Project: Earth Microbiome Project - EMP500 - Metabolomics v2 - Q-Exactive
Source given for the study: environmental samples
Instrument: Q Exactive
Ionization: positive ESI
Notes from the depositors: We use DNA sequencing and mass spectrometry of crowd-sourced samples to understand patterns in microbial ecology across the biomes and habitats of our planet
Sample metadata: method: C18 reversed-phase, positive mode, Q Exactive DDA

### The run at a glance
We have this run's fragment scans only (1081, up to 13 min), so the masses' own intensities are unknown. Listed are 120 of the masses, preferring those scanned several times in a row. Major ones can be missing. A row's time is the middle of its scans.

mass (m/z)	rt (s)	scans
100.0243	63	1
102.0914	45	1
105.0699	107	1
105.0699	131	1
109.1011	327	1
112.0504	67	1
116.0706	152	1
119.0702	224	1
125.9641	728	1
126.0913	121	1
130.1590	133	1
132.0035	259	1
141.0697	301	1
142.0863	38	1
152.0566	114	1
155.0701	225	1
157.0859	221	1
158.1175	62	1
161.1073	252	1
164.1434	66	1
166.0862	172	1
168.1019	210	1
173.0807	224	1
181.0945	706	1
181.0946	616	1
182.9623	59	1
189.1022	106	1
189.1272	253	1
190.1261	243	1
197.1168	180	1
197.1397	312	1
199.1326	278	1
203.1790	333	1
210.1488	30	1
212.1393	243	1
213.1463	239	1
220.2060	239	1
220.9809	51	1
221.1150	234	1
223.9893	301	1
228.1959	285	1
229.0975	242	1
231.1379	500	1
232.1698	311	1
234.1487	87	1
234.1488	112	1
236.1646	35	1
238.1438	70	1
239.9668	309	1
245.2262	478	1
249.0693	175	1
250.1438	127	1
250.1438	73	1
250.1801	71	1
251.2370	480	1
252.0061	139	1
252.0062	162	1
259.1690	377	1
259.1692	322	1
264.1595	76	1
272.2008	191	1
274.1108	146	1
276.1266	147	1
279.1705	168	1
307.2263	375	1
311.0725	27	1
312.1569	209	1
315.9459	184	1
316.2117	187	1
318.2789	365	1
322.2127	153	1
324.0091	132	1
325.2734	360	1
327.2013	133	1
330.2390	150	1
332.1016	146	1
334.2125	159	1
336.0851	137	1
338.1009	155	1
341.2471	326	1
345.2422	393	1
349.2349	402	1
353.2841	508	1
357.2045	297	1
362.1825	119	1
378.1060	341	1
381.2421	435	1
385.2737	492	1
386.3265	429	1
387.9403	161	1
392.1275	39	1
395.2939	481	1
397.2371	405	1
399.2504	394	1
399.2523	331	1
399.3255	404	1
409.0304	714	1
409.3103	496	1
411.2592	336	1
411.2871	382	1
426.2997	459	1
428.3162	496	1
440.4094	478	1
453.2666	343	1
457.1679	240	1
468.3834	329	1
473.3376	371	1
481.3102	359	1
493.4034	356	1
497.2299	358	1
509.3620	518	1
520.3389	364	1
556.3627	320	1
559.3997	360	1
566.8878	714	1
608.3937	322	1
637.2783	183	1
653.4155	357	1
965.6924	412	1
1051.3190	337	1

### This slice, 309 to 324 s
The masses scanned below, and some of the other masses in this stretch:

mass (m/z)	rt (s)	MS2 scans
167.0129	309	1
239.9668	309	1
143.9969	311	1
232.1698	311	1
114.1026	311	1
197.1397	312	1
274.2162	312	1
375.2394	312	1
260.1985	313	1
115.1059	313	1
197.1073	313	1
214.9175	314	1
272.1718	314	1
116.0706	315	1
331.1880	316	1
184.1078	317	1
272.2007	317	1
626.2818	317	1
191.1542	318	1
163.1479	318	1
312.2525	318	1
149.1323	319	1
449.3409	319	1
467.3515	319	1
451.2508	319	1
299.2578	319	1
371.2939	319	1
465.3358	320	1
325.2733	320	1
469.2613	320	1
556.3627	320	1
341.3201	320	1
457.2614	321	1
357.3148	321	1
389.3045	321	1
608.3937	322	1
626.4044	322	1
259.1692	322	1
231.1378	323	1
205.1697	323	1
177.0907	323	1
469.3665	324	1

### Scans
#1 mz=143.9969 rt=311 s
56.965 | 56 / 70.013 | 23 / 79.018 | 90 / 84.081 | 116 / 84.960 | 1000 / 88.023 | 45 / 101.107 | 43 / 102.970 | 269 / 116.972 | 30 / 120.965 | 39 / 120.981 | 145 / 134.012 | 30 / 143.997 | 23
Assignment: Likely calcium adduct ion: CaC3H6NO3+. Confidence 0.58.

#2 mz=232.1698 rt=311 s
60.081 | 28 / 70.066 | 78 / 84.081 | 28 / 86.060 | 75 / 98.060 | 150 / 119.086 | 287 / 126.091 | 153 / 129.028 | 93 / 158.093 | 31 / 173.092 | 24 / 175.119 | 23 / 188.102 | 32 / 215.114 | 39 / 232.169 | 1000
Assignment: C15H22NO+; most likely C15H21NO as [M+H]+. No structure assigned. Confidence 0.90. Likely class: Benzene and substituted derivatives.
Assigned peaks: 60.081: C3H10N+; 70.066: C4H8N+; 84.081: C5H10N+; 86.060: C4H8NO+; 98.060: C5H8NO+; 119.086: C9H11+; 126.091: C7H12NO+; 232.169: C15H22NO+ precursor

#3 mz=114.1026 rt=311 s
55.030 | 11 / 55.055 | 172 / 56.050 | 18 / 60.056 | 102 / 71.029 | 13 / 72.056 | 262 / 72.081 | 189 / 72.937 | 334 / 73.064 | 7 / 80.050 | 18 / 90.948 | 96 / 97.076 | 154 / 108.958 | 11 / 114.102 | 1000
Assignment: C5H12N3+; most likely C5H11N3 as [M+H]+. No structure assigned. Confidence 0.93.
Assigned peaks: 55.055: C4H7+; 56.050: C3H6N+; 72.081: C4H10N+; 97.076: C5H9N2+; 114.102: C5H12N3+ precursor

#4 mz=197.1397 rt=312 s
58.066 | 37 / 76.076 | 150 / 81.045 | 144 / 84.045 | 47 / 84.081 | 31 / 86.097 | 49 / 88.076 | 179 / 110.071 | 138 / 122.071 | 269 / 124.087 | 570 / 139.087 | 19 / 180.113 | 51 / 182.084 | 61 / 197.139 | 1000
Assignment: The ion is C9H17N4O+. Confidence 1.00.
Assigned peaks: 58.066: C3H8N+; 76.076: C3H10NO+; 81.045: C4H5N2+; 84.045: C4H6NO+; 84.081: C5H10N+; 86.097: C5H12N+; 88.076: C4H10NO+; 110.071: C5H8N3+; 122.071: C6H8N3+; 124.087: C6H10N3+; 180.113: C9H14N3O+; 197.139: C9H17N4O+ precursor

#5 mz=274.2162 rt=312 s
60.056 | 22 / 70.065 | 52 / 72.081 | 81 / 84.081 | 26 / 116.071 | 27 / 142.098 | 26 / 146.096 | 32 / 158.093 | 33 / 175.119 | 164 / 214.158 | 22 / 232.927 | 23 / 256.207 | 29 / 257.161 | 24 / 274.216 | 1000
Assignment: Tentative composition C18H28NO+.

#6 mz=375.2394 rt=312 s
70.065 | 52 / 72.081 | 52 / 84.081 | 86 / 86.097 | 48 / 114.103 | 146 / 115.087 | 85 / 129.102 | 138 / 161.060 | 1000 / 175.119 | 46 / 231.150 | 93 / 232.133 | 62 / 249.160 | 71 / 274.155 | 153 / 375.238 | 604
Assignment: C20H31N4O3+; most likely C20H30N4O3 as [M+H]+. No structure assigned. Confidence 0.90. Likely class: Cinnamic acids and derivatives.
Assigned peaks: 70.065: C4H8N+; 72.081: C4H10N+; 84.081: C5H10N+; 86.097: C5H12N+; 114.103: C5H12N3+; 115.087: C5H11N2O+; 129.102: C6H13N2O+; 161.060: C10H9O2+; 175.119: C6H15N4O2+; 231.150: C14H19N2O+; 232.133: C14H18NO2+; 249.160: C14H21N2O2+; 274.155: C15H20N3O2+; 375.238: C20H31N4O3+ precursor
Candidates for C20H30N4O3 [M+H]+, with the chance of each: COc1ccc(C=CC(=O)NCCCCNC(=N)NCC2OC2(C)C)cc1 (in silico) 0.12; COc1ccc(C=CC(=O)NCCCCNC(=N)NCC=C(C)CO)cc1 (in silico) 0.03; not listed 0.85

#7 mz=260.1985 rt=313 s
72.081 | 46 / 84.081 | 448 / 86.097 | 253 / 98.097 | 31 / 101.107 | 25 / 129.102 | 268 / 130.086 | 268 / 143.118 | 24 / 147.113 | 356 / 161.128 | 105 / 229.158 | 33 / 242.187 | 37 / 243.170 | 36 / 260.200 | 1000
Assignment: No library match. Formula: undetermined. Fragments with one fitting formula: 161.128 C7H17N2O2+, 147.113 C6H15N2O2+, 143.118 C7H15N2O+, 130.086 C6H12NO2+, 129.102 C6H13N2O+, 101.107 C5H13N2+, 98.097 C6H12N+, 86.097 C5H12N+, 84.081 C5H10N+, 72.081 C4H10N+.

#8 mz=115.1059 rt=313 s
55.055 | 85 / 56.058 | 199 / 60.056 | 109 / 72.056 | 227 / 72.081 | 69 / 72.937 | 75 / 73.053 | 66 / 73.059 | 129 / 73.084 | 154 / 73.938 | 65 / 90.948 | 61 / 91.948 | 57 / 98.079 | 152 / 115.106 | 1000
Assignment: The ion is C5H12N3+. What was isolated is the M+1 isotope of that ion.

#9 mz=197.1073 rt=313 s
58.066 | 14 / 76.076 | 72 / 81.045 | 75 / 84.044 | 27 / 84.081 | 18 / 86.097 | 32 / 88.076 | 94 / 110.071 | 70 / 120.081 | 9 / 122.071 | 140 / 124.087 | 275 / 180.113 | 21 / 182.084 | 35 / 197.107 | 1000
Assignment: Tentative composition C13H13N2+. This spectrum alone may not be enough to confirm it.

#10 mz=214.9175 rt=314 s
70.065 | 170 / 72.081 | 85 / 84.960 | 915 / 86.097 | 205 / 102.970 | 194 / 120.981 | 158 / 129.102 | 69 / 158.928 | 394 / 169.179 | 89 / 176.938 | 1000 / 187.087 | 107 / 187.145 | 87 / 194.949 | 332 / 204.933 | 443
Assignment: Likely inorganic or metal-containing ion. Confidence 0.80.

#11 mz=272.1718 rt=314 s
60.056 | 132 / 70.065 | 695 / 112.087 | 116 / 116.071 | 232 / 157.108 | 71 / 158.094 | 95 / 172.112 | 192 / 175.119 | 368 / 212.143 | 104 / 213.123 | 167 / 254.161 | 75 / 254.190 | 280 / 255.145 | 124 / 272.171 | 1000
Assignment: C11H22N5O3+; most likely C11H21N5O3 as [M+H]+. No structure assigned. Confidence 0.94. Likely class: Carboxylic acids and derivatives.
Assigned peaks: 70.065: C4H8N+; 112.087: C5H10N3+; 116.071: C5H10NO2+; 157.108: C6H13N4O+; 175.119: C6H15N4O2+; 213.123: C10H17N2O3+; 254.161: C11H20N5O2+; 255.145: C11H19N4O3+; 272.171: C11H22N5O3+ precursor
Candidates for C11H21N5O3 [M+H]+, with the chance of each: NC(N)=NCCCC(N)C(=O)N1CCCC1C(=O)O 0.26; Prolylarginine, N=C(N)NCCCC(NC(=O)C1CCCN1)C(=O)O 0.11; not listed 0.63

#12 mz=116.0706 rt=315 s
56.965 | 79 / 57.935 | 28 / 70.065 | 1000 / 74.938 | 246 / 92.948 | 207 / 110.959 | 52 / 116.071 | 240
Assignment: Likely Proline, O=C(O)C1CCCN1 or a close isomer (C5H9NO2, [M+H]+). Confidence 0.86. Likely class: Carboxylic acids and derivatives.
Assigned peaks: 70.065: C4H8N+; 116.071: C5H10NO2+ precursor
Candidates for C5H9NO2 [M+H]+, with the chance of each: Proline, O=C(O)C1CCCN1 0.48; not listed 0.52

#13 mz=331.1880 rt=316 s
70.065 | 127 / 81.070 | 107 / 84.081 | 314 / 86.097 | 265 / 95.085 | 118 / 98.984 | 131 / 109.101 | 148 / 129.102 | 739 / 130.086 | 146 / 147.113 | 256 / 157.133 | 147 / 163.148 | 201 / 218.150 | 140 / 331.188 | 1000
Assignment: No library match. Formula: undetermined. Fragments with one fitting formula: 163.148 C12H19+, 157.133 C8H17N2O+, 147.113 C6H15N2O2+, 130.086 C6H12NO2+, 129.102 C6H13N2O+, 109.101 C8H13+, 95.085 C7H11+, 86.097 C5H12N+, 84.081 C5H10N+, 81.070 C6H9+, 70.065 C4H8N+.

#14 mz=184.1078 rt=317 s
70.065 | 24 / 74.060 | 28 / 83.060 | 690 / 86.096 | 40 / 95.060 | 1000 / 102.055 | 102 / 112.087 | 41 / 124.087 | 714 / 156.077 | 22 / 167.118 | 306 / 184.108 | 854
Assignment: C8H14N3O2+; most likely C8H13N3O2 as [M+H]+. No structure assigned. Confidence 0.95.
Assigned peaks: 83.060: C4H7N2+; 86.096: C5H12N+; 95.060: C5H7N2+; 102.055: C4H8NO2+; 112.087: C5H10N3+; 124.087: C6H10N3+; 184.108: C8H14N3O2+ precursor
Candidates for C8H13N3O2 [M+H]+, with the chance of each: 3-[2-(1H-imidazol-5-yl)ethylamino]propanoic acid, O=C(O)CCNCCc1cnc[nH]1 0.44; not listed 0.56

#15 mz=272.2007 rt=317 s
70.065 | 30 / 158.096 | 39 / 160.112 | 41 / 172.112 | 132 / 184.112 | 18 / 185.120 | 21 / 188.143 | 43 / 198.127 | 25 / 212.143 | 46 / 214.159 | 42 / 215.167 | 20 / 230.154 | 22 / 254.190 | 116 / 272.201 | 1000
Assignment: C18H26NO+; most likely C18H25NO as [M+H]+. No structure assigned. Confidence 0.92.
Assigned peaks: 70.065: C4H8N+; 158.096: C11H12N+; 160.112: C11H14N+; 172.112: C12H14N+; 184.112: C13H14N+; 185.120: C13H15N+•; 188.143: C13H18N+; 198.127: C14H16N+; 212.143: C15H18N+; 214.159: C15H20N+; 215.167: C15H21N+•; 230.154: C15H20NO+; 254.190: C18H24N+; 272.201: C18H26NO+ precursor

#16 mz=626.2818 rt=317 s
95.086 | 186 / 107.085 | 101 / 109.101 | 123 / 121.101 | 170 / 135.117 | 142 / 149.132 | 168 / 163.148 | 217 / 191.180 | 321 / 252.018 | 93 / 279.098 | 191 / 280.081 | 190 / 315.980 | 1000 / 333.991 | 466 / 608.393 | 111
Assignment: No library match. Formula: undetermined. Fragments with one fitting formula: 163.148 C12H19+, 149.132 C11H17+, 135.117 C10H15+, 121.101 C9H13+, 109.101 C8H13+, 107.085 C8H11+, 95.086 C7H11+.

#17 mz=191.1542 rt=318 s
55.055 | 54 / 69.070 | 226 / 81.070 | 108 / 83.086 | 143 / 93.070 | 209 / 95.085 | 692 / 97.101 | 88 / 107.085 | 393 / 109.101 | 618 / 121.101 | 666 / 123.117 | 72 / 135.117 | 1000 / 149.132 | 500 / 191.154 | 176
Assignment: The ion is C12H19N2+. Confidence 0.99.
Assigned peaks: 55.055: C4H7+; 69.070: C5H9+; 81.070: C6H9+; 83.086: C6H11+; 93.070: C7H9+; 95.085: C7H11+; 97.101: C7H13+; 107.085: C8H11+; 109.101: C8H13+; 121.101: C9H13+; 123.117: C9H15+; 135.117: C10H15+; 149.132: C11H17+; 191.154: C12H19N2+ precursor

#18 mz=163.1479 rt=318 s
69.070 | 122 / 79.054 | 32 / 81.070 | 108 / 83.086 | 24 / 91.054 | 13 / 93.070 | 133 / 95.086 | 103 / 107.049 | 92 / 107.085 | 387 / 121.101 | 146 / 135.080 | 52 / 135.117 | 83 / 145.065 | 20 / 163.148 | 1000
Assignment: The ion is C12H19+. Confidence 1.00.
Assigned peaks: 69.070: C5H9+; 79.054: C6H7+; 81.070: C6H9+; 83.086: C6H11+; 93.070: C7H9+; 95.086: C7H11+; 107.085: C8H11+; 121.101: C9H13+; 135.117: C10H15+; 163.148: C12H19+ precursor

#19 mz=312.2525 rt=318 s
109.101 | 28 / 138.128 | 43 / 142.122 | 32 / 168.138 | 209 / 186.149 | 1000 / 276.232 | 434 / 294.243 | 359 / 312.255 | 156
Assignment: C18H34NO3+; most likely C18H33NO3 as [M+H]+. No structure assigned. Confidence 0.87.
Assigned peaks: 138.128: C9H16N+; 168.138: C10H18NO+; 186.149: C10H20NO2+; 276.232: C18H30NO+; 294.243: C18H32NO2+; 312.255: C18H34NO3+ precursor

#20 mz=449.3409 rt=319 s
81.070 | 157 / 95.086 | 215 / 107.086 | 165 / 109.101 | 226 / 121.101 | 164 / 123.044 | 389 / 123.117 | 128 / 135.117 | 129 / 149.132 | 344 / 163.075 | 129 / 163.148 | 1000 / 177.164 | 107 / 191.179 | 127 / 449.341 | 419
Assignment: Tentative composition C31H45O2+. Confidence 0.89. Likely class: Prenol lipids.
Assigned peaks: 81.070: C6H9+; 95.086: C7H11+; 107.086: C8H11+; 109.101: C8H13+; 121.101: C9H13+; 123.044: C7H7O2+; 123.117: C9H15+; 135.117: C10H15+; 149.132: C11H17+; 163.075: C10H11O2+; 163.148: C12H19+; 177.164: C13H21+; 191.179: C14H23+; 449.341: C31H45O2+ precursor

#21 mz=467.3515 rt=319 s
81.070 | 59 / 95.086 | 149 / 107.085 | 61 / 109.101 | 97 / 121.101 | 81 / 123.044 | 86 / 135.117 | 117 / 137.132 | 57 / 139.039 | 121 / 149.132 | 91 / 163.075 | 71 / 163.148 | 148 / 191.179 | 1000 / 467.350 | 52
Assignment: The ion is C31H47O3+. Confidence 1.00. Likely class: Prenol lipids.
Assigned peaks: 81.070: C6H9+; 95.086: C7H11+; 107.085: C8H11+; 109.101: C8H13+; 121.101: C9H13+; 123.044: C7H7O2+; 135.117: C10H15+; 137.132: C10H17+; 139.039: C7H7O3+; 149.132: C11H17+; 163.075: C10H11O2+; 163.148: C12H19+; 191.179: C14H23+; 467.350: C31H47O3+ precursor

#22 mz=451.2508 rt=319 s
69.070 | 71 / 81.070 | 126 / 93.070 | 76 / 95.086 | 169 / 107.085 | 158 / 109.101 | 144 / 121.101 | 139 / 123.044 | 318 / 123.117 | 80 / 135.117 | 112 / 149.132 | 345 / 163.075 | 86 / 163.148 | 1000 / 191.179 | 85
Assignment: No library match. Ranked ion formulas (unconfirmed): C25H39O5S+, score 0.85. The first would be C25H38O5S as [M+H]+. Under C25H39O5S+: peaks explained: 191.179 C14H23+, 163.148 C12H19+, 163.075 C10H11O2+, 149.132 C11H17+, 135.117 C10H15+, 123.117 C9H15+, 123.044 C7H7O2+, 121.101 C9H13+, 109.101 C8H13+, 107.085 C8H11+, 95.086 C7H11+, 93.070 C7H9+, 81.070 C6H9+, 69.070 C5H9+.

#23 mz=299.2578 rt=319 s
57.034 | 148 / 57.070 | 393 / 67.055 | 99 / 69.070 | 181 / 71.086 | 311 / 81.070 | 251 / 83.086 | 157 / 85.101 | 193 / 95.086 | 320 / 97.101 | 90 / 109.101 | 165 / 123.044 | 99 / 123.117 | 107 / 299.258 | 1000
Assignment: The ion is C18H35O3+. Confidence 1.00. Likely class: Glycerolipids.
Assigned peaks: 57.034: C3H5O+; 57.070: C4H9+; 67.055: C5H7+; 69.070: C5H9+; 71.086: C5H11+; 81.070: C6H9+; 83.086: C6H11+; 85.101: C6H13+; 95.086: C7H11+; 97.101: C7H13+; 109.101: C8H13+; 123.117: C9H15+; 299.258: C18H35O3+ precursor

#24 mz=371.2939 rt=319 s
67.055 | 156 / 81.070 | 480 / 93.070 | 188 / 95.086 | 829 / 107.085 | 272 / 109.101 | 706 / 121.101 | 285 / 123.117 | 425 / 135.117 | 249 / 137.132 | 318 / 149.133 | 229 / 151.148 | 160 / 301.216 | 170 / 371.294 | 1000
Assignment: The ion is C25H39O2+. Confidence 1.00. Likely class: Prenol lipids.
Assigned peaks: 67.055: C5H7+; 81.070: C6H9+; 93.070: C7H9+; 95.086: C7H11+; 107.085: C8H11+; 109.101: C8H13+; 121.101: C9H13+; 123.117: C9H15+; 135.117: C10H15+; 137.132: C10H17+; 149.133: C11H17+; 151.148: C11H19+; 301.216: C20H29O2+; 371.294: C25H39O2+ precursor

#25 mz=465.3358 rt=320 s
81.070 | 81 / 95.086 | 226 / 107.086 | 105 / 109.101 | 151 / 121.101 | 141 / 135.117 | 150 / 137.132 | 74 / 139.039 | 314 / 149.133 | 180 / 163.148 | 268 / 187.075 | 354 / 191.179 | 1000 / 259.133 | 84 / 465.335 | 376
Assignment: Tentative composition C31H45O3+. Confidence 0.70.
Assigned peaks: 81.070: C6H9+; 95.086: C7H11+; 107.086: C8H11+; 109.101: C8H13+; 121.101: C9H13+; 135.117: C10H15+; 137.132: C10H17+; 139.039: C7H7O3+; 149.133: C11H17+; 163.148: C12H19+; 187.075: C12H11O2+; 191.179: C14H23+; 259.133: C16H19O3+; 465.335: C31H45O3+ precursor

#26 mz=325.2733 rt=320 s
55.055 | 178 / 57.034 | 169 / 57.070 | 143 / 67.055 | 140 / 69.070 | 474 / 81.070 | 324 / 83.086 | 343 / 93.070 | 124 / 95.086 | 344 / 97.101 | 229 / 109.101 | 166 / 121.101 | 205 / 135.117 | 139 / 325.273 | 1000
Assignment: C20H37O3+; most likely C20H38O4 as [M+H-H2O]+. No structure assigned. Confidence 0.91. Likely class: Glycerolipids.
Assigned peaks: 55.055: C4H7+; 57.034: C3H5O+; 57.070: C4H9+; 67.055: C5H7+; 69.070: C5H9+; 81.070: C6H9+; 83.086: C6H11+; 93.070: C7H9+; 95.086: C7H11+; 97.101: C7H13+; 109.101: C8H13+; 121.101: C9H13+; 135.117: C10H15+; 325.273: C20H37O3+ precursor

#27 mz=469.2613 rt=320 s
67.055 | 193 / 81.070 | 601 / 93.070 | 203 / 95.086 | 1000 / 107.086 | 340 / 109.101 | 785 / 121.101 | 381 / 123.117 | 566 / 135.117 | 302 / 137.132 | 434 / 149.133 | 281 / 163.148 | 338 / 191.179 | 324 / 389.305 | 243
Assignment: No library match. Ranked ion formulas (unconfirmed): C25H41O6S+, score 0.81. Under C25H41O6S+: assigned ions: 389.305 C25H41O3+, 191.179 C14H23+, 163.148 C12H19+, 149.133 C11H17+, 137.132 C10H17+, 135.117 C10H15+, 123.117 C9H15+, 121.101 C9H13+, 109.101 C8H13+, 107.086 C8H11+, 95.086 C7H11+, 93.070 C7H9+, 81.070 C6H9+, 67.055 C5H7+. Precursor loses SO3 to 389.305.

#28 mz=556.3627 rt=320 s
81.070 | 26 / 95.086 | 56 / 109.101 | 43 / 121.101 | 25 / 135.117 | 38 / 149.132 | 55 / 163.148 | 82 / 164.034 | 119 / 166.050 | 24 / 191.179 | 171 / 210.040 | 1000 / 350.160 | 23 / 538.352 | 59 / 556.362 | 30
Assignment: Tentative composition C33H50NO6+. Confidence 0.88. Likely class: Steroids and steroid derivatives. A better scan would help confirm this.
Assigned peaks: 95.086: C7H11+; 109.101: C8H13+; 149.132: C11H17+; 163.148: C12H19+; 164.034: C8H6NO3+; 191.179: C14H23+; 210.040: C9H8NO5+; 538.352: C33H48NO5+; 556.362: C33H50NO6+ precursor

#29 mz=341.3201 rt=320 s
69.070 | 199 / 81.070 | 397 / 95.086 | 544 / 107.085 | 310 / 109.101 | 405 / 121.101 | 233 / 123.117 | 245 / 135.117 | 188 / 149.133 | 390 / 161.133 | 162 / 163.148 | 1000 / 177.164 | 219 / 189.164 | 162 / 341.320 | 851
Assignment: The ion is C25H41+. Confidence 1.00.
Assigned peaks: 69.070: C5H9+; 81.070: C6H9+; 95.086: C7H11+; 107.085: C8H11+; 109.101: C8H13+; 121.101: C9H13+; 123.117: C9H15+; 135.117: C10H15+; 149.133: C11H17+; 161.133: C12H17+; 163.148: C12H19+; 177.164: C13H21+; 189.164: C14H21+; 341.320: C25H41+ precursor

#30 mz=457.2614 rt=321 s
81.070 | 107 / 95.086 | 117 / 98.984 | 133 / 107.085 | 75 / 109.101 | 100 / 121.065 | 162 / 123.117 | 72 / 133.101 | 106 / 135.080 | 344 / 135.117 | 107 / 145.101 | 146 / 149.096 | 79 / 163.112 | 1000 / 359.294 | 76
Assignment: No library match. Ranked ion formulas (unconfirmed): C24H41O6S+, score 0.28. Fragments with one fitting formula: 163.112 C11H15O+, 149.096 C10H13O+, 145.101 C11H13+, 135.117 C10H15+, 135.080 C9H11O+, 133.101 C10H13+, 123.117 C9H15+, 121.065 C8H9O+, 109.101 C8H13+, 107.085 C8H11+, 95.086 C7H11+, 81.070 C6H9+.

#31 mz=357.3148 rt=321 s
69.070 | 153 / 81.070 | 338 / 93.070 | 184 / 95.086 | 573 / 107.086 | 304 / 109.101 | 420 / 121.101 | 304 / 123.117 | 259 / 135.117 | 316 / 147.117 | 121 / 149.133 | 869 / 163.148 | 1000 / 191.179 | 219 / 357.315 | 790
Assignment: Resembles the [M+H-H2O]+ spectrum of 24(S)-hydroxycholesterol (CC(C)C(O)CCC(C)C1CCC2C3CC=C4CC(O)CCC4(C)C3CCC12C, m/z 385.3465); the precursor differs by -C2H4. Ion formula C25H41O+. The formula is firmer than the structure.
Assigned peaks: 69.070: C5H9+; 81.070: C6H9+; 93.070: C7H9+; 95.086: C7H11+; 107.086: C8H11+; 109.101: C8H13+; 121.101: C9H13+; 123.117: C9H15+; 135.117: C10H15+; 147.117: C11H15+; 149.133: C11H17+; 163.148: C12H19+; 191.179: C14H23+; 357.315: C25H41O+ precursor

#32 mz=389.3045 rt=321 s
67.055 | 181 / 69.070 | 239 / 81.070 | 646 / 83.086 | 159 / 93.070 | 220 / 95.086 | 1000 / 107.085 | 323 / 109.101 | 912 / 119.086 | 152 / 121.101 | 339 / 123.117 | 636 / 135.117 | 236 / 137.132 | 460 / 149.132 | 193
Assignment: The ion is C25H41O3+. Confidence 1.00. Likely class: Prenol lipids.
Assigned peaks: 67.055: C5H7+; 69.070: C5H9+; 81.070: C6H9+; 83.086: C6H11+; 93.070: C7H9+; 95.086: C7H11+; 107.085: C8H11+; 109.101: C8H13+; 119.086: C9H11+; 121.101: C9H13+; 123.117: C9H15+; 135.117: C10H15+; 137.132: C10H17+; 149.132: C11H17+

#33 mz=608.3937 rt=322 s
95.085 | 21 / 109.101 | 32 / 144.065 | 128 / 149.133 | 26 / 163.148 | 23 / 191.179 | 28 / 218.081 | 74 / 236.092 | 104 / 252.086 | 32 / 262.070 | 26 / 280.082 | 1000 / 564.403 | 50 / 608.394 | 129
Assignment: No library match. Ranked ion formulas (unconfirmed): C37H54NO6+, score 0.81. Under C37H54NO6+: assigned ions: 564.403 C36H54NO4+, 280.082 C13H14NO6+, 236.092 C12H14NO4+, 218.081 C12H12NO3+, 144.065 C6H10NO3+.

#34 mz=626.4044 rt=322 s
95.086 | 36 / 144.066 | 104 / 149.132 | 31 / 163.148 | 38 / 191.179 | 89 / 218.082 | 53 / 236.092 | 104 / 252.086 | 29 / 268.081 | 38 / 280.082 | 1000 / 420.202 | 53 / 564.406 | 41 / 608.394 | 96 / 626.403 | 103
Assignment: Tentative composition C37H56NO7+. Confidence 0.65.
Assigned peaks: 144.066: C6H10NO3+; 191.179: C14H23+; 218.082: C12H12NO3+; 236.092: C12H14NO4+; 280.082: C13H14NO6+; 420.202: C22H30NO7+; 564.406: C36H54NO4+; 608.394: C37H54NO6+; 626.403: C37H56NO7+ precursor

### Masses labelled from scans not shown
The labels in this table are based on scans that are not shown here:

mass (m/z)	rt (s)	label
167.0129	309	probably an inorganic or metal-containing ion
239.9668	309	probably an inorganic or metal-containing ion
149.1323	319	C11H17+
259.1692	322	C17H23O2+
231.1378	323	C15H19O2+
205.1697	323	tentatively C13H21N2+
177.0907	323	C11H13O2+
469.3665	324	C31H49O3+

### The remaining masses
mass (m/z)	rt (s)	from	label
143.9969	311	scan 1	probably a calcium adduct ion
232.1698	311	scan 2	probably C15H21NO [M+H]+
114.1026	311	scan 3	probably C5H11N3 [M+H]+
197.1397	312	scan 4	C9H17N4O+
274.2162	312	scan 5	tentatively C18H28NO+
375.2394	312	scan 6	probably C20H30N4O3 [M+H]+
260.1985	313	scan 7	not assigned
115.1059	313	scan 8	perhaps an isotope peak of C5H12N3+
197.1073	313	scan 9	tentatively C13H13N2+
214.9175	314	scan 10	probably an inorganic or metal-containing ion
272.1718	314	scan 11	probably C11H21N5O3 [M+H]+
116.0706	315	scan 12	likely Proline or an isomer, C5H9NO2 [M+H]+
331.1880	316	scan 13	not assigned
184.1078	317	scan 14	probably C8H13N3O2 [M+H]+
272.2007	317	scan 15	probably C18H25NO [M+H]+
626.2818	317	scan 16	not assigned
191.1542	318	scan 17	C12H19N2+
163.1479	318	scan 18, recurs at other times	C12H19+ (perhaps background, or a peak's tail)
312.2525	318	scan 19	probably C18H33NO3 [M+H]+
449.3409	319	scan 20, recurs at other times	tentatively C31H45O2+ (perhaps background, or a peak's tail)
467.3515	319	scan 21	C31H47O3+
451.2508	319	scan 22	not assigned
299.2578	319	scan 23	C18H35O3+
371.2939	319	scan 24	C25H39O2+
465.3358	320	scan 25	tentatively C31H45O3+
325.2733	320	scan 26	probably C20H38O4 [M+H-H2O]+
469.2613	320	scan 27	not assigned
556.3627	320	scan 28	tentatively C33H50NO6+
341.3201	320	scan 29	C25H41+
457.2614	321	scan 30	not assigned
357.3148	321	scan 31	C25H41O+
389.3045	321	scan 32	C25H41O3+
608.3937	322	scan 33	not assigned
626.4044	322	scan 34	tentatively C37H56NO7+